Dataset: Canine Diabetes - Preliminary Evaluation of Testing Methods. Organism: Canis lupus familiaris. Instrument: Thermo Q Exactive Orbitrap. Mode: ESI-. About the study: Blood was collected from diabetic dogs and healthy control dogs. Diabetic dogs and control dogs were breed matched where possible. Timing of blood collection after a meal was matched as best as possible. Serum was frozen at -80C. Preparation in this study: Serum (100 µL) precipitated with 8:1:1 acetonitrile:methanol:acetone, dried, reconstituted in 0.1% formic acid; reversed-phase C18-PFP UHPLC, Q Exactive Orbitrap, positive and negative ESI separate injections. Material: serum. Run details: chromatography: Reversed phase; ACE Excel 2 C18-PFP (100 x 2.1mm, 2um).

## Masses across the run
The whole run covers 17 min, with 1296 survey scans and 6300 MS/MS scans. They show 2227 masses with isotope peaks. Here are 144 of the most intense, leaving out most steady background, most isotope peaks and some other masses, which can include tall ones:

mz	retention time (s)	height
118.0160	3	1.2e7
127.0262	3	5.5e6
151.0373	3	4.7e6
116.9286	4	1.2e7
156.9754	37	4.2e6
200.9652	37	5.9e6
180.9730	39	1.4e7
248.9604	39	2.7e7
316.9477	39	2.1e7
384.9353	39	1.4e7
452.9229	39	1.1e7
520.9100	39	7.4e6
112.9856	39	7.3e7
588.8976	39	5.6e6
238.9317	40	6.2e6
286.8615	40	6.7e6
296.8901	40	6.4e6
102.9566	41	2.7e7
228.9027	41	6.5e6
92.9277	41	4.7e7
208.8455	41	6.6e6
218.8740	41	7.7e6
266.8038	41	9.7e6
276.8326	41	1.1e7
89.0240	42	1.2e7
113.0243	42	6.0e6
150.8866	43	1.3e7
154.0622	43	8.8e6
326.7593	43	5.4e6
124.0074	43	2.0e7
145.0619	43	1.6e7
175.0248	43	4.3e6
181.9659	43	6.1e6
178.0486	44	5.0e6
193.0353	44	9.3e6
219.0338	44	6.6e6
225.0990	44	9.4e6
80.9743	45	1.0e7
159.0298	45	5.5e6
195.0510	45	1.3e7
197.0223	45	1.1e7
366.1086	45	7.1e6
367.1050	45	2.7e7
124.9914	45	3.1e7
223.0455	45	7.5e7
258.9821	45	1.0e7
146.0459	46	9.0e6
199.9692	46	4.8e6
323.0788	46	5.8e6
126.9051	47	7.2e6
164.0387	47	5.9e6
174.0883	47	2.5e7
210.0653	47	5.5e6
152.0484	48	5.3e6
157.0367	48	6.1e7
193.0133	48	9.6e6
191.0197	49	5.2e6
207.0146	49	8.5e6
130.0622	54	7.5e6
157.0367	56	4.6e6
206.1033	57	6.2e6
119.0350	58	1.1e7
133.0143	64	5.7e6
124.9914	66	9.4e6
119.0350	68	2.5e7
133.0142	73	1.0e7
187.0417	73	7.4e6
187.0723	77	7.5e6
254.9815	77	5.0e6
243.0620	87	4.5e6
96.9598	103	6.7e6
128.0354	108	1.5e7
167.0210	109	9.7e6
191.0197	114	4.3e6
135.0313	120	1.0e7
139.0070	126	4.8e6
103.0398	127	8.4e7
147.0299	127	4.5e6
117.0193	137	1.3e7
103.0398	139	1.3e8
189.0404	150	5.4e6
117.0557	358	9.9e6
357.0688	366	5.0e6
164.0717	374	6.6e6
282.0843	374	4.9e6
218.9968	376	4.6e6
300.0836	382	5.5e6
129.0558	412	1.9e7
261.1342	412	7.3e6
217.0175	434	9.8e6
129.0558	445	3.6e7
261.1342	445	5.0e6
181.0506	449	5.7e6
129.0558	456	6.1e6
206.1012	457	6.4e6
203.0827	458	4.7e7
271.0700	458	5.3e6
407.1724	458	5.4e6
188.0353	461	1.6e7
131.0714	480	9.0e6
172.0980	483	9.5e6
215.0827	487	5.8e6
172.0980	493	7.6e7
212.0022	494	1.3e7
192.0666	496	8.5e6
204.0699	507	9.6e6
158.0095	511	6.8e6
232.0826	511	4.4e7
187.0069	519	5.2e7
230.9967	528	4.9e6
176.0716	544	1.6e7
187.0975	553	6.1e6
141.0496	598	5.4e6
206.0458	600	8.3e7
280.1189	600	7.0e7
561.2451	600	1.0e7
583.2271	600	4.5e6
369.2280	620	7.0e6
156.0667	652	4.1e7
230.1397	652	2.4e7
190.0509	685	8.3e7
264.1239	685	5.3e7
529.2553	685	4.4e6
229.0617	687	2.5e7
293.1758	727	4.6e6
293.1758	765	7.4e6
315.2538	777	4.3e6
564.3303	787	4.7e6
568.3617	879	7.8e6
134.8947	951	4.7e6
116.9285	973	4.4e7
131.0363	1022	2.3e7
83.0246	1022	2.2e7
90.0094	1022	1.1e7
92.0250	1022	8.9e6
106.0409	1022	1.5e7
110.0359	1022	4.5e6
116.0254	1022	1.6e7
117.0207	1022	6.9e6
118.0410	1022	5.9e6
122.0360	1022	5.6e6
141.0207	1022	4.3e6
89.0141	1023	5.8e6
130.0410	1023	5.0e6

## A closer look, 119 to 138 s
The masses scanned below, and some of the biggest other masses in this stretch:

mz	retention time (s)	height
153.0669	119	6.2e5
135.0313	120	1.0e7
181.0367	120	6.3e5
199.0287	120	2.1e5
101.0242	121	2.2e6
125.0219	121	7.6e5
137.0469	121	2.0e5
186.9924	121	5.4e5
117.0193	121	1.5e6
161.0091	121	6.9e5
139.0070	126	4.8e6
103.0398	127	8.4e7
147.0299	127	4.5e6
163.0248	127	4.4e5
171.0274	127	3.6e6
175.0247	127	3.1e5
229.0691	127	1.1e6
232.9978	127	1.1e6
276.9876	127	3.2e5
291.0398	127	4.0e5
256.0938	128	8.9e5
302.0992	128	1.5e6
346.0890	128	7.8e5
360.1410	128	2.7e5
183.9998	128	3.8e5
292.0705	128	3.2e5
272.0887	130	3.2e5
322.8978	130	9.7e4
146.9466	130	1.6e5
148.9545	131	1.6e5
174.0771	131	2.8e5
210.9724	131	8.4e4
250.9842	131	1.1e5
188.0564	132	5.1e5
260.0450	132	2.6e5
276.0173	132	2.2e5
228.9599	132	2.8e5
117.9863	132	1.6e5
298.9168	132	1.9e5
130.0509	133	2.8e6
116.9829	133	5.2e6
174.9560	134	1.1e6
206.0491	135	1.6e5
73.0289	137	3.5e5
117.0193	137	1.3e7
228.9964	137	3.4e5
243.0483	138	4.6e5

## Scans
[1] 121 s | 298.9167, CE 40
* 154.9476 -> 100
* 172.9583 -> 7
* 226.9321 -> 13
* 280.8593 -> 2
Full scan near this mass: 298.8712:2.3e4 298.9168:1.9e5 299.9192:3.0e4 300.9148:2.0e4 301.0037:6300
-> Likely inorganic or metal-containing ion.

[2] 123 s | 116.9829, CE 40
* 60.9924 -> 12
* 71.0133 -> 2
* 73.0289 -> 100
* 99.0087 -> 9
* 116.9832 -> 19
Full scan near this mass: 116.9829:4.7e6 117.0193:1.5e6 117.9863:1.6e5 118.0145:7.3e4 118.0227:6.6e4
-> Tentative composition C3HO5-. Some main peaks are unassigned, so the spectrum may be mixed.

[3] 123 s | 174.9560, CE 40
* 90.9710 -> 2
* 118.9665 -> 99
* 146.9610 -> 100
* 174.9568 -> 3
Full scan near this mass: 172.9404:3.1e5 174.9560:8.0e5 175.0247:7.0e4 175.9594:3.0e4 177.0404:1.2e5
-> Probably not a sample metabolite as such: calcium adduct ion, CaC3H3O6-.

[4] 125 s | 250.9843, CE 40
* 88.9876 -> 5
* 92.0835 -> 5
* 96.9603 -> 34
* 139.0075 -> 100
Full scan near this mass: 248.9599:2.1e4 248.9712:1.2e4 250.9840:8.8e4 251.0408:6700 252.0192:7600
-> Tentative composition C5H8NaO8S-. Another ion of the same compound would help confirm this.
Peak formulas, by exact mass: 139.0075 C3H7O4S- loss of C2HNaO4; 96.9603 HO4S- loss of C5H7NaO4; 88.9876 C2HO4- loss of C3H7NaO4S

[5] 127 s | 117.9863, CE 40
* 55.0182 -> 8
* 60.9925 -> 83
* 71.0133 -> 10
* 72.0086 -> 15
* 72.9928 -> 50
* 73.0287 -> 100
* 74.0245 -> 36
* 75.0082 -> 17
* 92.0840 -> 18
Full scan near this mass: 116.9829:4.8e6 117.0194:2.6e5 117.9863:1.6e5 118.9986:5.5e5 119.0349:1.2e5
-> The ion is C3HO5-. What was isolated is the M+1 isotope of that ion.

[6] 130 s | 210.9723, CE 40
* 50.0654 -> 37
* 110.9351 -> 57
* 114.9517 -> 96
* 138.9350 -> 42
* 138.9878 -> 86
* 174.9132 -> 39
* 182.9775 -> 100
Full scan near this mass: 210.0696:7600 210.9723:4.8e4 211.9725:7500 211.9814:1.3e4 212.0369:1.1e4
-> Likely inorganic or metal-containing ion.

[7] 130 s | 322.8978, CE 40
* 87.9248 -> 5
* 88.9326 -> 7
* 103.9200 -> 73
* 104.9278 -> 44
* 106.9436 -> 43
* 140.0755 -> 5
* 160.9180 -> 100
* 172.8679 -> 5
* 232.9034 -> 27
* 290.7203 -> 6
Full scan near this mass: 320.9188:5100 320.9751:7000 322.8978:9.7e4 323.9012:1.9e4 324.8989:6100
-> Likely inorganic or metal-containing ion.

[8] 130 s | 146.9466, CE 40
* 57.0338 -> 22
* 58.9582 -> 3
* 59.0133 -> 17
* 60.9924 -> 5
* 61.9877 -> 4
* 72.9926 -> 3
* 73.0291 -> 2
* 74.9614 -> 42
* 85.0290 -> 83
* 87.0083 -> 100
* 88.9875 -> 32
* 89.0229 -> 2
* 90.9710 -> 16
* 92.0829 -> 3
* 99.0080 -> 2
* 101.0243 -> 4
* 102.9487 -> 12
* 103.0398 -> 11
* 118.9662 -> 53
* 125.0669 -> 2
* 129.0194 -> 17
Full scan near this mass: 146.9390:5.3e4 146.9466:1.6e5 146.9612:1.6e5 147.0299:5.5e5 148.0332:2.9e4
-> Likely inorganic or metal-containing ion. A better scan would help confirm this. The spectrum may be mixed.

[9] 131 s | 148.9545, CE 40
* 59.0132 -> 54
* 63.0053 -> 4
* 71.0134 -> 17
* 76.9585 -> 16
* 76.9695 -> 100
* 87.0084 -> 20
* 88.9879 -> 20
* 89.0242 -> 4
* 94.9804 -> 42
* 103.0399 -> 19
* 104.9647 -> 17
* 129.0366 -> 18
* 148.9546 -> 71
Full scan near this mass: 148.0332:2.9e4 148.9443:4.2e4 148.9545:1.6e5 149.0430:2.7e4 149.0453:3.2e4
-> Likely inorganic or metal-containing ion.

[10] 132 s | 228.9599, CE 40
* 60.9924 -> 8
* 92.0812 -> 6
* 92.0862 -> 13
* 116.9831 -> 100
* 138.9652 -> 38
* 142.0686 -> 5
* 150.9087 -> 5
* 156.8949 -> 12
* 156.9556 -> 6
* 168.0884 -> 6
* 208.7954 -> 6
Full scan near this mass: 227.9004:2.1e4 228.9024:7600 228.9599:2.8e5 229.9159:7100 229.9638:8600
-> Likely inorganic or metal-containing ion.

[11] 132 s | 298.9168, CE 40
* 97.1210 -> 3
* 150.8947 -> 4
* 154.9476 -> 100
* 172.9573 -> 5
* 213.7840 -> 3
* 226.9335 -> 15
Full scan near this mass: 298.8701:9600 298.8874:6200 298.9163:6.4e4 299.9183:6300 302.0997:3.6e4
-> Likely inorganic or metal-containing ion.

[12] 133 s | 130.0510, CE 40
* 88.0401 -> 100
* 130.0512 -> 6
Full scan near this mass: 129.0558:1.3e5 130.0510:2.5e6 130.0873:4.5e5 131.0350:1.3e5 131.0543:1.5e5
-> C5H8NO3-; most likely C5H9NO3 as [M-H]-. No structure assigned. Class: Carboxylic acids and derivatives.
Candidates for C5H9NO3 [M-H]-, with the chance of each: N-acetylalanine, CC(=O)NC(C)C(=O)O: 0.43; N-Acetyl-beta-alanine, CC(=O)NCCC(=O)O: 0.21; 2-(1-hydroxyethenylamino)propanoic acid, C=C(O)NC(C)C(=O)O: 0.16; something else: 0.20
Peak formulas, by exact mass: 130.0512 C5H8NO3- (precursor); 88.0401 C3H6NO2- loss of C2H2O

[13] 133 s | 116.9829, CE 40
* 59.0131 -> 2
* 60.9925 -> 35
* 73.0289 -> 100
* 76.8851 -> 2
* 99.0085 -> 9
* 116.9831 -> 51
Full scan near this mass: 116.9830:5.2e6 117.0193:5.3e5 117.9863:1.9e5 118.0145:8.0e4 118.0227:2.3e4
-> Tentative composition C3HO5-.

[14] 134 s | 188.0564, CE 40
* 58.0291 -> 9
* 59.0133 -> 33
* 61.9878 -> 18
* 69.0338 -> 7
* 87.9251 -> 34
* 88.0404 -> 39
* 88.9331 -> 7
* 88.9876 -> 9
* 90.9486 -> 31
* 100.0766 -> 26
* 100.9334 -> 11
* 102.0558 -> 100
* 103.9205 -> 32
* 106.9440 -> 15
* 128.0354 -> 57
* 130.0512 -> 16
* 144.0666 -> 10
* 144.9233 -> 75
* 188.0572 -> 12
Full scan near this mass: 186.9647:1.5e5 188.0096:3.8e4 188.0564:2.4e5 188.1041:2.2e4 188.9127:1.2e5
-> The ion is C7H10NO5-. Class: Carboxylic acids and derivatives.
Peak formulas, by exact mass: 188.0572 C7H10NO5- (precursor); 144.0666 C6H10NO3- loss of CO2; 130.0512 C5H8NO3- loss of C2H2O2; 128.0354 C5H6NO3- loss of C2H4O2; 102.0558 C4H8NO2- loss of C3H2O3; 100.0766 C5H10NO- loss of C2O4; 88.9876 C2HO4- loss of C5H9NO; 88.0404 C3H6NO2- loss of C4H4O3; 69.0338 C4H5O- loss of C3H5NO4; 59.0133 C2H3O2- loss of C5H7NO3; 58.0291 C2H4NO- loss of C5H6O4

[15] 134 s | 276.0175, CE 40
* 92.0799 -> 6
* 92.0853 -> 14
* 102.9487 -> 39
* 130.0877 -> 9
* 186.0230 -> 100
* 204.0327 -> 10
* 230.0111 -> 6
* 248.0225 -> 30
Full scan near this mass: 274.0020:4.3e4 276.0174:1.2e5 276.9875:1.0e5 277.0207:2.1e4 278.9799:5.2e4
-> Losses from the precursor: CO to 248.0225.

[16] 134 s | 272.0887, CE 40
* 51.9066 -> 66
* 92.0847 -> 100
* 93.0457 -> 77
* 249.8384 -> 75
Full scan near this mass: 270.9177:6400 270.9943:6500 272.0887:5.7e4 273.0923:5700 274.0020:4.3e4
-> Tentative composition C10H14N3O6-. Some main peaks are unassigned, so the spectrum may be mixed.

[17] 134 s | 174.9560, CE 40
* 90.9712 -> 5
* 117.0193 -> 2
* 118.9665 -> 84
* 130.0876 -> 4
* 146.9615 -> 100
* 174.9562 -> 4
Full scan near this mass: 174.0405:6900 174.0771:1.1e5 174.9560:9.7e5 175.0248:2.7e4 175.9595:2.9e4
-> Probably not a sample metabolite as such: calcium adduct ion, CaC3H3O6-.

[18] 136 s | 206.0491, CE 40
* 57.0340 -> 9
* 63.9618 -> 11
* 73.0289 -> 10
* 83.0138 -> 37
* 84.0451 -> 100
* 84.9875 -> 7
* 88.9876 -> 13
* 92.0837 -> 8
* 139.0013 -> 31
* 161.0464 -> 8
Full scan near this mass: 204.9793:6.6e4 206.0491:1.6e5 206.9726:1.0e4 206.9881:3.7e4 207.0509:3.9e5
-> Unassigned.

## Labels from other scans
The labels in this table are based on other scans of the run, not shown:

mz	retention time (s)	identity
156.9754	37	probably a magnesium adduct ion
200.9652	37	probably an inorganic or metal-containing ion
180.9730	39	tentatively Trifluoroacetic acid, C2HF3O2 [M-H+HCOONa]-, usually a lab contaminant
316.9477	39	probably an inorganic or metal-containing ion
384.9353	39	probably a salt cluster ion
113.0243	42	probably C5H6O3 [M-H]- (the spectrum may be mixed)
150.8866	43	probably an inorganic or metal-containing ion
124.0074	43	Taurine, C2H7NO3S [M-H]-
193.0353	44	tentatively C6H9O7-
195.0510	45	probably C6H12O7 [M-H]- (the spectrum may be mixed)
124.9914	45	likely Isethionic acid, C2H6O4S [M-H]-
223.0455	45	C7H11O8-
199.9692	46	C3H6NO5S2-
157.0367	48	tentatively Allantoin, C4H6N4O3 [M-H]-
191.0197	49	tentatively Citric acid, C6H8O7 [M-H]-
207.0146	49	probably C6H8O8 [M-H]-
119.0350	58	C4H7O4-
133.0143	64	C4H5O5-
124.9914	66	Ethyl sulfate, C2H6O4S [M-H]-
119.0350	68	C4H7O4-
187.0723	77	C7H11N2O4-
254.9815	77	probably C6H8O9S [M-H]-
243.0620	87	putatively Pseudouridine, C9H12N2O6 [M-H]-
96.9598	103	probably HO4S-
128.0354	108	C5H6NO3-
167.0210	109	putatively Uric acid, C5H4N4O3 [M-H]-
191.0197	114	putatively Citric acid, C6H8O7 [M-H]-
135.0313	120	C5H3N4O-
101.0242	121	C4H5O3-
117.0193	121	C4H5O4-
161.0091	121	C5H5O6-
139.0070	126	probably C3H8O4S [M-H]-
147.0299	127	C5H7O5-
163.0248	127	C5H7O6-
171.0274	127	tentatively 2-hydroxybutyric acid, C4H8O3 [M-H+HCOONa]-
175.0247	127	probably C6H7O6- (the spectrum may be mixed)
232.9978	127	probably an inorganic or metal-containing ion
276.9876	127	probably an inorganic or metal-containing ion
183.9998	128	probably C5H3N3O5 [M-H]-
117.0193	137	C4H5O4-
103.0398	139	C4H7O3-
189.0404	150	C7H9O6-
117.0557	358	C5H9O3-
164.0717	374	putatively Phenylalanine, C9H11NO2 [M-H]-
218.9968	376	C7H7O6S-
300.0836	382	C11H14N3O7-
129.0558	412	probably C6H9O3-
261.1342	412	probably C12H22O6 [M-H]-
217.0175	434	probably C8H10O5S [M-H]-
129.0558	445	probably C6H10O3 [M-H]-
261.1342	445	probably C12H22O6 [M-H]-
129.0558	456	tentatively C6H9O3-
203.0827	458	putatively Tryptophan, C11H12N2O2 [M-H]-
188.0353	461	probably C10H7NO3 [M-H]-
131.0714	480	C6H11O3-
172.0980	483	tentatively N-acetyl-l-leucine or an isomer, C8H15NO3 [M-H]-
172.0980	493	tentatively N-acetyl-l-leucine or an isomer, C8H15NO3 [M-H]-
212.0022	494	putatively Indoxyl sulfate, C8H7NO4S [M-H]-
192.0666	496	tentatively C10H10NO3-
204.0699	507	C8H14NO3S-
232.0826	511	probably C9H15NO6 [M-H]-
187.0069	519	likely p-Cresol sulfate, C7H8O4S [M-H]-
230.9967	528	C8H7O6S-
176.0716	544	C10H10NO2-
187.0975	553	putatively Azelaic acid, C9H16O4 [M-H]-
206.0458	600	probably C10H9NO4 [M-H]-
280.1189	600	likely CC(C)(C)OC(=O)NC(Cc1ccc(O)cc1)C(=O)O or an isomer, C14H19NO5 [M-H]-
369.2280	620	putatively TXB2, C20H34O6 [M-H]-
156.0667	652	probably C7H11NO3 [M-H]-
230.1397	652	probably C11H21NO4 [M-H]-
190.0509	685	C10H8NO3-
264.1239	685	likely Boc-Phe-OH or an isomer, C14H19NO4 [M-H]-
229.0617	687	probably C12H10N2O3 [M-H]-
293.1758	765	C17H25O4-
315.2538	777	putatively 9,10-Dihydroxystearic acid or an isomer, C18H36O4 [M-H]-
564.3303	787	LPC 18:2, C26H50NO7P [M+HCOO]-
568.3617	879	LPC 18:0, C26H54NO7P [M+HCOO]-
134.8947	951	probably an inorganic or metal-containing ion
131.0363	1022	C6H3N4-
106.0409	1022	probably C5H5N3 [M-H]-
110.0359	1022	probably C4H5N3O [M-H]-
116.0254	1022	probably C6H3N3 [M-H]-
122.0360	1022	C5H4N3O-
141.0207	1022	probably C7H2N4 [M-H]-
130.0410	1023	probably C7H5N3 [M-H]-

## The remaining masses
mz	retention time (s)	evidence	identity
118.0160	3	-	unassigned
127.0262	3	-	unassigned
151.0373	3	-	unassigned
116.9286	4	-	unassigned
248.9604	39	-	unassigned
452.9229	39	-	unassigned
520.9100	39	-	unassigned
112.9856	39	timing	probably [M-H]- of the molecule that gives 180.9730 (tentatively Trifluoroacetic acid), usually a lab contaminant
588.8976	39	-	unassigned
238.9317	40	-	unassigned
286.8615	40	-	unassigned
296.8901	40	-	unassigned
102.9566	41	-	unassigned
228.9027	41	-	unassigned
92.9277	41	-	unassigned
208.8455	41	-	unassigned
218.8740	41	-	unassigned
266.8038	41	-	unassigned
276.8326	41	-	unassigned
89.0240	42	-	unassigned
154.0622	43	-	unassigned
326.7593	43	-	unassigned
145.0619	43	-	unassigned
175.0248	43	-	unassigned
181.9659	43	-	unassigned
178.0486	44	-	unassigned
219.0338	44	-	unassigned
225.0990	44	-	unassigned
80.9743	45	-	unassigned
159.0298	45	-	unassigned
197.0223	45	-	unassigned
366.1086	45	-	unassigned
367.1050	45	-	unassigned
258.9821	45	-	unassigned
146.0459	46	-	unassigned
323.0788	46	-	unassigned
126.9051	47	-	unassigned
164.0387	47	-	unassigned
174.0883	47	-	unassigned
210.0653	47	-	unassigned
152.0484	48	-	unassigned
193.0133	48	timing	probably [M+Cl]- of the molecule that gives 157.0367 (tentatively Allantoin)
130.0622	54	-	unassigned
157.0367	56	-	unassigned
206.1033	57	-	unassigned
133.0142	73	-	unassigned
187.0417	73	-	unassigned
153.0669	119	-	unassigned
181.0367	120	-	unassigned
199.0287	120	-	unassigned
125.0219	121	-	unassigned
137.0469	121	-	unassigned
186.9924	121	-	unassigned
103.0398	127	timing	probably [M-H]- of the molecule that gives 171.0274 (tentatively 2-hydroxybutyric acid)
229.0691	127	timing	probably [2M+Na-2H]- of the molecule that gives 171.0274 (tentatively 2-hydroxybutyric acid)
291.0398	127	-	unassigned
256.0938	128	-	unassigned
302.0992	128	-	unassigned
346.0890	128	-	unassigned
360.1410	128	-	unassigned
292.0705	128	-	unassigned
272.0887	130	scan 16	tentatively C10H14N3O6- (the spectrum may be mixed)
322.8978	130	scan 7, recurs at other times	probably an inorganic or metal-containing ion (perhaps background, or a peak's tail)
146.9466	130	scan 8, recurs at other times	probably an inorganic or metal-containing ion (perhaps background, or a peak's tail)
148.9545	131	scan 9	probably an inorganic or metal-containing ion
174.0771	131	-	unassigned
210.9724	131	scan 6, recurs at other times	probably an inorganic or metal-containing ion (perhaps background, or a peak's tail)
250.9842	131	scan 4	tentatively C5H8NaO8S-
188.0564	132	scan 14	C7H10NO5-
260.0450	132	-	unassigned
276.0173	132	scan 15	unassigned
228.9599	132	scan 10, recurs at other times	probably an inorganic or metal-containing ion (perhaps background, or a peak's tail)
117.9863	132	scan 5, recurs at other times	perhaps an isotope peak of C3HO5- (perhaps background, or a peak's tail)
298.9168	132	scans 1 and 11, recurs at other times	probably an inorganic or metal-containing ion (perhaps background, or a peak's tail)
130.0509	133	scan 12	probably C5H9NO3 [M-H]-
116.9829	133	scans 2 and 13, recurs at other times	tentatively C3HO5- (the spectrum may be mixed) (perhaps background, or a peak's tail)
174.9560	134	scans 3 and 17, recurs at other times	probably a calcium adduct ion (perhaps background, or a peak's tail)
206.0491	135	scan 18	unassigned
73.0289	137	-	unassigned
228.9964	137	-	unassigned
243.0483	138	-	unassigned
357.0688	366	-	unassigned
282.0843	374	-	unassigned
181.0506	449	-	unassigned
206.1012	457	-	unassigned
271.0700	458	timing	probably [M-H+HCOONa]- of the molecule that gives 203.0827 (putatively Tryptophan)
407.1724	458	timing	probably [2M-H]- of the molecule that gives 203.0827 (putatively Tryptophan)
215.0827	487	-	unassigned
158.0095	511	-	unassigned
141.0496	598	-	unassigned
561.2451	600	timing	probably [2M-H]- of the molecule that gives 280.1189 (likely CC(C)(C)OC(=O)NC(Cc1ccc(O)cc1)C(=O)O or an isomer)
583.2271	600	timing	probably [2M+Na-2H]- of the molecule that gives 280.1189 (likely CC(C)(C)OC(=O)NC(Cc1ccc(O)cc1)C(=O)O or an isomer)
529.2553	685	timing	probably [2M-H]- of the molecule that gives 264.1239 (likely Boc-Phe-OH or an isomer)
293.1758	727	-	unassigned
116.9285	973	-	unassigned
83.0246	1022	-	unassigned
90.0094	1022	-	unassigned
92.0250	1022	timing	probably [M-H-H2O]- of the molecule that gives 110.0359 (C4H5N3O)
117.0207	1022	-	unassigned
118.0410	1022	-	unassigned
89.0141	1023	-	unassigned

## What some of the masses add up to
- At 39 s, 2 masses probably come from one molecule, tentatively Trifluoroacetic acid (C2HF3O2), usually a lab contaminant: 180.9730 [M-H+HCOONa]- and 112.9856 [M-H]-.
- At 48 s, 2 masses probably come from one molecule, tentatively Allantoin (C4H6N4O3): 157.0367 [M-H]- and 193.0133 [M+Cl]-.
- At 127 s, 3 masses probably come from one molecule, tentatively 2-hydroxybutyric acid (C4H8O3): 171.0274 [M-H+HCOONa]-, 103.0398 [M-H]- and 229.0691 [2M+Na-2H]-.
- At 458 s, 3 masses probably come from one molecule, putatively Tryptophan (C11H12N2O2): 203.0827 [M-H]-, 271.0700 [M-H+HCOONa]- and 407.1724 [2M-H]-.
- At 600 s, 3 masses probably come from one molecule, likely CC(C)(C)OC(=O)NC(Cc1ccc(O)cc1)C(=O)O or an isomer (C14H19NO5): 280.1189 [M-H]-, 561.2451 [2M-H]- and 583.2271 [2M+Na-2H]-.
- At 685 s, 2 masses probably come from one molecule, likely Boc-Phe-OH or an isomer (C14H19NO4): 264.1239 [M-H]- and 529.2553 [2M-H]-.
- At 1022 s, 2 masses probably come from one molecule, C4H5N3O: 110.0359 [M-H]- and 92.0250 [M-H-H2O]-.